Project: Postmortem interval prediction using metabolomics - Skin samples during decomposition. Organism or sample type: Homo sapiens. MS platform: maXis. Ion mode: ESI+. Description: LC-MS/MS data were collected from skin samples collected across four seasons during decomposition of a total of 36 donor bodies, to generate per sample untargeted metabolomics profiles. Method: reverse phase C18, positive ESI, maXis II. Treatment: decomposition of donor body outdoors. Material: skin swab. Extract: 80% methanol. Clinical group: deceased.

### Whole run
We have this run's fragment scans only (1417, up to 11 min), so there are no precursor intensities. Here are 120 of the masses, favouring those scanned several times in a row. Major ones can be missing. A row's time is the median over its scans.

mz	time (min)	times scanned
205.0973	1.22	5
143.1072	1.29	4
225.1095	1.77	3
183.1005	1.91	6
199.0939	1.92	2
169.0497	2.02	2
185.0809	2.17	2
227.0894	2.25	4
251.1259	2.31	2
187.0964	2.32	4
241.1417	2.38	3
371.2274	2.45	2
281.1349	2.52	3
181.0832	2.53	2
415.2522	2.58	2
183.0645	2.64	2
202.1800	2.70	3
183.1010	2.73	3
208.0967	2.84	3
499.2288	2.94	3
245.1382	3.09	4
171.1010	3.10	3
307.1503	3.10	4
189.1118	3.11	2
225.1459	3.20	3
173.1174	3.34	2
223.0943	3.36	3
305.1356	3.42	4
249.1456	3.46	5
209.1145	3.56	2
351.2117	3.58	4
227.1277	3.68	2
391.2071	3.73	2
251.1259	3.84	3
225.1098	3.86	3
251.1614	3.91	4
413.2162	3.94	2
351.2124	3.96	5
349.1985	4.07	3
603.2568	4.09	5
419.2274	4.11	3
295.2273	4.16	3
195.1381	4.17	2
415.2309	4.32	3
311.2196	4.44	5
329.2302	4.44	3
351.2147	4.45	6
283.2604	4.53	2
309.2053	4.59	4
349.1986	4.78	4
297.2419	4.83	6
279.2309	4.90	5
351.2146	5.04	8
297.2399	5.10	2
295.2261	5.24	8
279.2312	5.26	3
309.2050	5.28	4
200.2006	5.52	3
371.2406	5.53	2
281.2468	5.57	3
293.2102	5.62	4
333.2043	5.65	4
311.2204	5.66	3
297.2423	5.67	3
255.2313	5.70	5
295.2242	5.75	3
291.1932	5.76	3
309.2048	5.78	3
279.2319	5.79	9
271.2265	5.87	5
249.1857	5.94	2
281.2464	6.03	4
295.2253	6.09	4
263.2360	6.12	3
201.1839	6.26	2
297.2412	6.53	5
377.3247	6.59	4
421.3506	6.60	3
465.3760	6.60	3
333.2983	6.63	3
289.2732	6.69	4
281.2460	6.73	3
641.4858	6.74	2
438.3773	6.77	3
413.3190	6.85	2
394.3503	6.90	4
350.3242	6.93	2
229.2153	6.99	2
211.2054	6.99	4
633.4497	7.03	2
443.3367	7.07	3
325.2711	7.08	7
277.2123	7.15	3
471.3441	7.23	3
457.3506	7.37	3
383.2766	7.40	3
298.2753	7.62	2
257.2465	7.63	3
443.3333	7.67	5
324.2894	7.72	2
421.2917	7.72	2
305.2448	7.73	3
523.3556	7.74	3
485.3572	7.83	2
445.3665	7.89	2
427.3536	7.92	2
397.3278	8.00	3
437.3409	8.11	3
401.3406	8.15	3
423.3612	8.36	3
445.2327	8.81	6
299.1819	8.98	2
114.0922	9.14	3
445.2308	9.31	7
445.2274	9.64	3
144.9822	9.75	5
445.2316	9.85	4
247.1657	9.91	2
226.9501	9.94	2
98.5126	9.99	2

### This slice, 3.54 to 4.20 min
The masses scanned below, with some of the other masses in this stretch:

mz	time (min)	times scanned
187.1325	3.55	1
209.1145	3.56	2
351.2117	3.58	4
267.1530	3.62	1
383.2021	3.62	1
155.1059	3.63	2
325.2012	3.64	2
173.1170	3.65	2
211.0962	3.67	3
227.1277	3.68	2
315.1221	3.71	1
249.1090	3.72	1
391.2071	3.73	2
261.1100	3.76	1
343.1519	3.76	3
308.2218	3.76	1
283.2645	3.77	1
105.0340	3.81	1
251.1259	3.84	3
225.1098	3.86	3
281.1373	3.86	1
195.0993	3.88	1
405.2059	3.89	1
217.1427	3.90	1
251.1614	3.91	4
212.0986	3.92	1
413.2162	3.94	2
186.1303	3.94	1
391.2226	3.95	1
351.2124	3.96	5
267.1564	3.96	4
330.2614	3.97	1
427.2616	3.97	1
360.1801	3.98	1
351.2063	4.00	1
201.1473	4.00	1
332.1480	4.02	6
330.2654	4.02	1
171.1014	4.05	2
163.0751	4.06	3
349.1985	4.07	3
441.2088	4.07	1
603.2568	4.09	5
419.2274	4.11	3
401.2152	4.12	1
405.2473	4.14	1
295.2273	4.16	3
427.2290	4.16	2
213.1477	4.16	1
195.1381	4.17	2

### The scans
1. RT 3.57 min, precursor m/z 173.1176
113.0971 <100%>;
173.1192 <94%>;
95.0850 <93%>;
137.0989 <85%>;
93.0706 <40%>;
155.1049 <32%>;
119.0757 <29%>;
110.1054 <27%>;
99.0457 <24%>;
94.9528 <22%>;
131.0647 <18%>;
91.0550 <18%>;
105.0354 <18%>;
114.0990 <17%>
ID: Likely formula C9H16O3 ([M+H]+, ion C9H17O3+). (p = 0.76).
Peak formulas, by exact mass:
  91.0550 = C7H7+
  93.0706 = C7H9+
  95.0850 = C7H11+
  99.0457 = C5H7O2+
  113.0971 = C7H13O+
  155.1049 = C9H15O2+
  173.1192 = precursor

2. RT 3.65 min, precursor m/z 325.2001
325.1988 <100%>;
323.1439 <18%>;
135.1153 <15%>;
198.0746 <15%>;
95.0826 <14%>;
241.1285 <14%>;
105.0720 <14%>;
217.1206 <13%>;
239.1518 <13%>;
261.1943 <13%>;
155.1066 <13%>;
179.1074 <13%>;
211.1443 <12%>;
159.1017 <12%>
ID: Best ion formula, uncertain: C18H29O5+. This scan alone may not settle the call. Much of the strong signal is not assigned to this ion.

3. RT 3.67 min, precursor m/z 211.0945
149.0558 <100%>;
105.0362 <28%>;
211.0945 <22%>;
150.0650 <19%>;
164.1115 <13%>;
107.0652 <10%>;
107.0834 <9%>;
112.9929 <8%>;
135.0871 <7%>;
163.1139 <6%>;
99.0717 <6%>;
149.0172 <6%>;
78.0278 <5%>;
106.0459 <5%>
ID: Composition C11H15O4+; not identified further. This scan alone may not settle the call. Much of the strong signal is not assigned to this ion.

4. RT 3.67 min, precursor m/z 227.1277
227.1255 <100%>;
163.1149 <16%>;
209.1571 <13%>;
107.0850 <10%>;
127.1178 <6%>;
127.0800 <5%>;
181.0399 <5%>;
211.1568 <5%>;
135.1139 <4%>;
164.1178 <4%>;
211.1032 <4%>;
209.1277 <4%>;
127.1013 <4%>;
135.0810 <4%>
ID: Composition C12H19O4+; not identified further. This scan alone may not settle the call.

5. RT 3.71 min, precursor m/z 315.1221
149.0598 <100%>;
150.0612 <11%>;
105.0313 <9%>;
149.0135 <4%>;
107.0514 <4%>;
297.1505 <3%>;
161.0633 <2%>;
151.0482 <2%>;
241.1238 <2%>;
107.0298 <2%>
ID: [M+H]+ of C18H18O5, probably Diethylene glycol dibenzoate, O=C(OCCOCCOC(=O)c1ccccc1)c1ccccc1. This scan alone may not settle the call. (p = 0.83).
Peak formulas, by exact mass:
  149.0598 = C9H9O2+
Chance of each structure for C18H18O5 [M+H]+:
  Diethylene glycol dibenzoate, O=C(OCCOCCOC(=O)c1ccccc1)c1ccccc1, p=0.83
  not listed, p=0.17

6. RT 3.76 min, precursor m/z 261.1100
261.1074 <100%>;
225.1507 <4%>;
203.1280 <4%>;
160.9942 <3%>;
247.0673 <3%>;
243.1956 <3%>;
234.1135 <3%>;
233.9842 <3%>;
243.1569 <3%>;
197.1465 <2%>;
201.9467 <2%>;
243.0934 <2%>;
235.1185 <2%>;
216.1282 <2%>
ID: Best ion formula, uncertain: C13H18NaO4+. Another ion of the same compound would help confirm this.

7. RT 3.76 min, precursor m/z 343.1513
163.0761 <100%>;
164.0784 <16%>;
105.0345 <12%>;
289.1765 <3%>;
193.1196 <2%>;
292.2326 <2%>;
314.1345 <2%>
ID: Tentatively Di(propylene glycol) dibenzoate, CC(COCC(C)OC(=O)c1ccccc1)OC(=O)c1ccccc1 (C20H22O5, [M+H]+). This scan alone may not settle the call. (p = 0.56).
Peak formulas, by exact mass:
  105.0345 = C7H5O+
  163.0761 = C10H11O2+
Chance of each structure for C20H22O5 [M+H]+:
  Di(propylene glycol) dibenzoate, CC(COCC(C)OC(=O)c1ccccc1)OC(=O)c1ccccc1, p=0.56
  2-(2-benzoyloxypropoxy)propyl benzoate, CC(COC(=O)c1ccccc1)OCC(C)OC(=O)c1ccccc1, p=0.07
  3-(3-benzoyloxypropoxy)propyl benzoate, O=C(OCCCOCCCOC(=O)c1ccccc1)c1ccccc1, p=0.06
  not listed, p=0.31

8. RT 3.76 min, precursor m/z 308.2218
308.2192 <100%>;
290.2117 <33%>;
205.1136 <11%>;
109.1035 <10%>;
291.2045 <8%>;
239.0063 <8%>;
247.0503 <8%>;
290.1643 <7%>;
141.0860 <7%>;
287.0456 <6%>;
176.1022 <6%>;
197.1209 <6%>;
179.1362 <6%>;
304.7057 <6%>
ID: Best ion formula, uncertain: C18H30NO3+. This scan alone may not settle the call.

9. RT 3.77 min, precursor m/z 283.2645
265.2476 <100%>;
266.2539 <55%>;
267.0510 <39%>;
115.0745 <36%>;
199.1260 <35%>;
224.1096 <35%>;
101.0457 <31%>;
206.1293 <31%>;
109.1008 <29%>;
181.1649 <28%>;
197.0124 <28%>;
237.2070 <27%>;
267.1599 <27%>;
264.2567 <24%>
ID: Composition C18H35O2+; not identified further. This scan alone may not settle the call. Much of the strong signal is not assigned to this ion.

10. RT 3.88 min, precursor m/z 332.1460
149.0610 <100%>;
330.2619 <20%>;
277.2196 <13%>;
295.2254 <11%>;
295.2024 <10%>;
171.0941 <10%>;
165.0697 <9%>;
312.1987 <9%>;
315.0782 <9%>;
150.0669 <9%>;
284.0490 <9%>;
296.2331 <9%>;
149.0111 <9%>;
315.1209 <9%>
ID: Likely formula C18H18O5 ([M+NH4]+, ion C18H22NO5+). This scan alone may not settle the call. (p = 0.86).
Peak formulas, by exact mass:
  149.0610 = C9H9O2+
  165.0697 = C13H9+
  315.1209 = C18H19O5+
Chance of each structure for C18H18O5 [M+NH4]+:
  Diethylene glycol dibenzoate, O=C(OCCOCCOC(=O)c1ccccc1)c1ccccc1, p=0.43
  not listed, p=0.57

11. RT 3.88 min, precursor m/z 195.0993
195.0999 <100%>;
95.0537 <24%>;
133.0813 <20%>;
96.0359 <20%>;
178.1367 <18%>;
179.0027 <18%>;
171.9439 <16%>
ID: Best ion formula, uncertain: C11H15O3+. This scan alone may not settle the call.

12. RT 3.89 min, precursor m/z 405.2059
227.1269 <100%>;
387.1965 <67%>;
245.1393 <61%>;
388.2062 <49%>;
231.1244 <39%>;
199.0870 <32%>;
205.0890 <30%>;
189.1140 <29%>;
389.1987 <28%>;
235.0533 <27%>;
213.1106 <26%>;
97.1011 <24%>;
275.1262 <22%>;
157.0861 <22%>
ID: Neutral losses: H2O to 387.1965. Small ions: 97.1011 C7H13+. No confident formula. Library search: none.

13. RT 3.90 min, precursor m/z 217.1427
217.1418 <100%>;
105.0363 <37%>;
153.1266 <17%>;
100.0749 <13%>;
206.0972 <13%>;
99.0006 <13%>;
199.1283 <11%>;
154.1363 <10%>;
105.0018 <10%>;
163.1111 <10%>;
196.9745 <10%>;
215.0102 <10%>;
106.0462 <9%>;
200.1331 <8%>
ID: Best ion formula, uncertain: C11H21O4+. This scan alone may not settle the call.

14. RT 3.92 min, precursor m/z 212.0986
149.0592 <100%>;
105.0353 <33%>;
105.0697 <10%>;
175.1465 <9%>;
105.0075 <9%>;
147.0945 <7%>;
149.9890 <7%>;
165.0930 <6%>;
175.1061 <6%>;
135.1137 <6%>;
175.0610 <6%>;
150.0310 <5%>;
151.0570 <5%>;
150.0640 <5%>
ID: [M+H]+ of C11H14O4, probably 2-(2-Hydroxyethoxy)ethyl benzoate, O=C(OCCOCCO)c1ccccc1. The selected precursor is its M+1 isotope peak. (p = 0.72)

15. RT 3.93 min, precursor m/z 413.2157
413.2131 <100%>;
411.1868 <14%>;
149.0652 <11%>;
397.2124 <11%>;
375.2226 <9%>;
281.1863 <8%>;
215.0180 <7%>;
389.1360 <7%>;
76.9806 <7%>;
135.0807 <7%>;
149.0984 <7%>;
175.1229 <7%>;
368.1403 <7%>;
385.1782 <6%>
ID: Composition C19H34NaO8+; not identified further. Another ion of the same compound would help confirm this.

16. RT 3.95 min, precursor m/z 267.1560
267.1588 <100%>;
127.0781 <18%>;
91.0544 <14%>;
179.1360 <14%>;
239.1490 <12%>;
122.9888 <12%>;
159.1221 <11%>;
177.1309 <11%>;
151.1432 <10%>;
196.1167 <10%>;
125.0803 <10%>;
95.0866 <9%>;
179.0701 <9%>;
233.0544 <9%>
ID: Best ion formula, uncertain: C15H23O4+. This scan alone may not settle the call.

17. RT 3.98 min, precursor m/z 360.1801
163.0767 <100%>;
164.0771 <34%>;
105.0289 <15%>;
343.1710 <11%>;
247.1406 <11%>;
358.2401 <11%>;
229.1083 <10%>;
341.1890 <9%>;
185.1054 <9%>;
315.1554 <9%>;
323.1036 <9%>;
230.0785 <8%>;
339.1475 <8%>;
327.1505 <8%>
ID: Best ion formula, uncertain: C20H26NO5+. (p = 0.58).
Peak formulas, by exact mass:
  163.0767 = C10H11O2+
  229.1083 = C11H17O5+
Chance of each structure for C20H22O5 [M+NH4]+:
  Di(propylene glycol) dibenzoate, CC(COCC(C)OC(=O)c1ccccc1)OC(=O)c1ccccc1, p=0.20
  2-(2-benzoyloxypropoxy)propyl benzoate, CC(COC(=O)c1ccccc1)OCC(C)OC(=O)c1ccccc1, p=0.03
  not listed, p=0.77

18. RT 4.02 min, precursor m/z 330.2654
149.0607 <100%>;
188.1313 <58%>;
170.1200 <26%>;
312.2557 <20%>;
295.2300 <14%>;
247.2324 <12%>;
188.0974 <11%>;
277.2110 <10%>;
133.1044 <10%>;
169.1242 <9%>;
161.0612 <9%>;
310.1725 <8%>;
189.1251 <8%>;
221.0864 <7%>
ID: Best ion formula, uncertain: C18H36NO4+. This scan alone may not settle the call. (p = 0.85).
Peak formulas, by exact mass:
  149.0607 = C9H9O2+
  169.1242 = C10H17O2+
  295.2300 = C18H31O3+
  312.2557 = C18H34NO3+

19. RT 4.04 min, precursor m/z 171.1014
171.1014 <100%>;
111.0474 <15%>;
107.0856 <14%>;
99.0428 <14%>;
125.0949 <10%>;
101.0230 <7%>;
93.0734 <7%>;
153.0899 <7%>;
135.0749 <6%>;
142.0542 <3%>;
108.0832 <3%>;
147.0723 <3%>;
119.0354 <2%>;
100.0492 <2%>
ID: Likely formula C9H14O3 ([M+H]+, ion C9H15O3+). (p = 0.78).
Peak formulas, by exact mass:
  99.0428 = C5H7O2+
  101.0230 = C4H5O3+
  107.0856 = C8H11+
  125.0949 = C8H13O+
  153.0899 = C9H13O2+
  171.1014 = precursor

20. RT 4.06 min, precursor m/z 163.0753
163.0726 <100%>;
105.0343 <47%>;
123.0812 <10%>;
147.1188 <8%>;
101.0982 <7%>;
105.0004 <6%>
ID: Candidate ion formulas, none certain: C10H11O2+ 0.68. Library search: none.

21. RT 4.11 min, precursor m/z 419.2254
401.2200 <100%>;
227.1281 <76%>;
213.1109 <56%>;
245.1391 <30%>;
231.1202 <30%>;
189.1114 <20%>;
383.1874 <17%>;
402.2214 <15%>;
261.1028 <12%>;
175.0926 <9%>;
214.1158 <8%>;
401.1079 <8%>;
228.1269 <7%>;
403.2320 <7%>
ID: Best ion formula, uncertain: C20H35O9+.
Peak formulas, by exact mass:
  189.1114 = C9H17O4+
  213.1109 = C11H17O4+
  227.1281 = C12H19O4+
  245.1391 = C12H21O5+
  401.2200 = C20H33O8+

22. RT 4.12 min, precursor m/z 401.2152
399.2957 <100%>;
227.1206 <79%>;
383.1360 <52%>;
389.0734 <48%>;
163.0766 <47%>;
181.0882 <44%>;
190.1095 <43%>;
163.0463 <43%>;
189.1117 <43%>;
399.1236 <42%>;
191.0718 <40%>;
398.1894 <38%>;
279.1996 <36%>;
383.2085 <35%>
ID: Best ion formula, uncertain: C20H33O8+. Another ion of the same compound would help confirm this.

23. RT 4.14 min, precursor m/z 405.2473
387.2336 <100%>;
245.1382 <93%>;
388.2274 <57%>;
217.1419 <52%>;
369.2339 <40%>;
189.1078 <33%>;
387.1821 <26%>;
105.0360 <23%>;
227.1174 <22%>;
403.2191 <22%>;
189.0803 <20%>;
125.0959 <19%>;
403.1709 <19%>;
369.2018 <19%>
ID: Composition C20H37O8+; not identified further. This scan alone may not settle the call. Much of the strong signal is not assigned to this ion.

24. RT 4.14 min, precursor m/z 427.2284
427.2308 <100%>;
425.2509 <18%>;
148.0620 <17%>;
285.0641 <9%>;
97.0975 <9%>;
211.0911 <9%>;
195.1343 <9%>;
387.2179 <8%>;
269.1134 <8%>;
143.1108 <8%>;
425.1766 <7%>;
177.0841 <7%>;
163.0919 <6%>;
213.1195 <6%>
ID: Composition C20H36NaO8+; not identified further. Another ion of the same compound would help confirm this.

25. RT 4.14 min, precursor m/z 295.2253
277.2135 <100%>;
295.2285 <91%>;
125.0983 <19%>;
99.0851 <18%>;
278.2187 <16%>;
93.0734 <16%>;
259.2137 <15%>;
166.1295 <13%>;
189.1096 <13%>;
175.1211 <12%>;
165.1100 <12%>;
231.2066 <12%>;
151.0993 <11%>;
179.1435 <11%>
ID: Composition C18H31O3+; not identified further.

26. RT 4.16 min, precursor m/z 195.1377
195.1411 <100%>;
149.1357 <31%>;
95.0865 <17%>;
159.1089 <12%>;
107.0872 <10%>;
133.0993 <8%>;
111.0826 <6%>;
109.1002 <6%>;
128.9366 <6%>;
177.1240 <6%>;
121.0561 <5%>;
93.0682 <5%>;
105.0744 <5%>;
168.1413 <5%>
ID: Small ions: 107.0872 C8H11+, 95.0865 C7H11+. No confident formula. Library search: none.

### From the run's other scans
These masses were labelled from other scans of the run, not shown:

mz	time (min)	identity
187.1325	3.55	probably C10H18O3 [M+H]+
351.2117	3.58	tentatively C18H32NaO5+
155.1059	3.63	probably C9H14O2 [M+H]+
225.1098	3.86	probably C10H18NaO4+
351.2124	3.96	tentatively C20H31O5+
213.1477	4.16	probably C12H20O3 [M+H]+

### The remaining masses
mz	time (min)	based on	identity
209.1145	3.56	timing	probably [M+Na]+ of the molecule that gives 187.1325 (C10H18O3)
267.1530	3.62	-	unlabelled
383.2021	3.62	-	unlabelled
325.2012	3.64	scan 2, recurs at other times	tentatively C18H29O5+ (the spectrum may be mixed) (perhaps background, or a peak's tail)
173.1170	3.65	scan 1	probably C9H16O3 [M+H]+
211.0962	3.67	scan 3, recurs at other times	probably C11H15O4+ (the spectrum may be mixed) (perhaps background, or a peak's tail)
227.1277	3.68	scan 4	probably C12H19O4+
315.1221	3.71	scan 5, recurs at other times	likely Diethylene glycol dibenzoate, C18H18O5 [M+H]+, usually a lab contaminant (perhaps background, or a peak's tail)
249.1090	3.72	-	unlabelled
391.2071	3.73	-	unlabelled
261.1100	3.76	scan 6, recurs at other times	tentatively C13H18NaO4+ (perhaps background, or a peak's tail)
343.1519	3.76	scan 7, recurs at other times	tentatively Di(propylene glycol) dibenzoate, C20H22O5 [M+H]+, usually a lab contaminant (perhaps background, or a peak's tail)
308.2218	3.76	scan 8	tentatively C18H30NO3+
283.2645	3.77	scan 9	probably C18H35O2+ (the spectrum may be mixed)
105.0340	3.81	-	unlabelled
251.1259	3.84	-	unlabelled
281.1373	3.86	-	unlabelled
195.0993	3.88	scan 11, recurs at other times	tentatively C11H15O3+ (perhaps background, or a peak's tail)
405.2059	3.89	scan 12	unlabelled
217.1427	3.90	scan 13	tentatively C11H21O4+
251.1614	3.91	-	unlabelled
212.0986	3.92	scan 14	perhaps an isotope peak of C11H15O4+
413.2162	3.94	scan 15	probably C19H34NaO8+
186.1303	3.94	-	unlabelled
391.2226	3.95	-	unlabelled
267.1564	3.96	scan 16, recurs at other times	tentatively C15H23O4+ (perhaps background, or a peak's tail)
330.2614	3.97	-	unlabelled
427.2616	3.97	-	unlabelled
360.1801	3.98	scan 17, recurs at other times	tentatively C20H26NO5+ (perhaps background, or a peak's tail)
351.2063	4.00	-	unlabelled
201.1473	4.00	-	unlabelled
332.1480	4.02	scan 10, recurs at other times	probably C18H18O5 [M+NH4]+ (perhaps background, or a peak's tail)
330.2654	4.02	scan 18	tentatively C18H36NO4+
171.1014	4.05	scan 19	probably C9H14O3 [M+H]+
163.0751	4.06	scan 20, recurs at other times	unlabelled (perhaps background, or a peak's tail)
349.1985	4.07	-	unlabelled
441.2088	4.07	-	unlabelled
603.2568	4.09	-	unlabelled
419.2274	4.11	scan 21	tentatively C20H35O9+
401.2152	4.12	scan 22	tentatively C20H33O8+
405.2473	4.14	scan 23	probably C20H37O8+ (the spectrum may be mixed)
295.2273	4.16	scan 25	probably C18H31O3+
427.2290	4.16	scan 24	probably C20H36NaO8+
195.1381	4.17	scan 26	unlabelled

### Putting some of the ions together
- At 3.55 min, 2 masses probably come from one molecule, C10H18O3: 187.1325 [M+H]+ and 209.1145 [M+Na]+.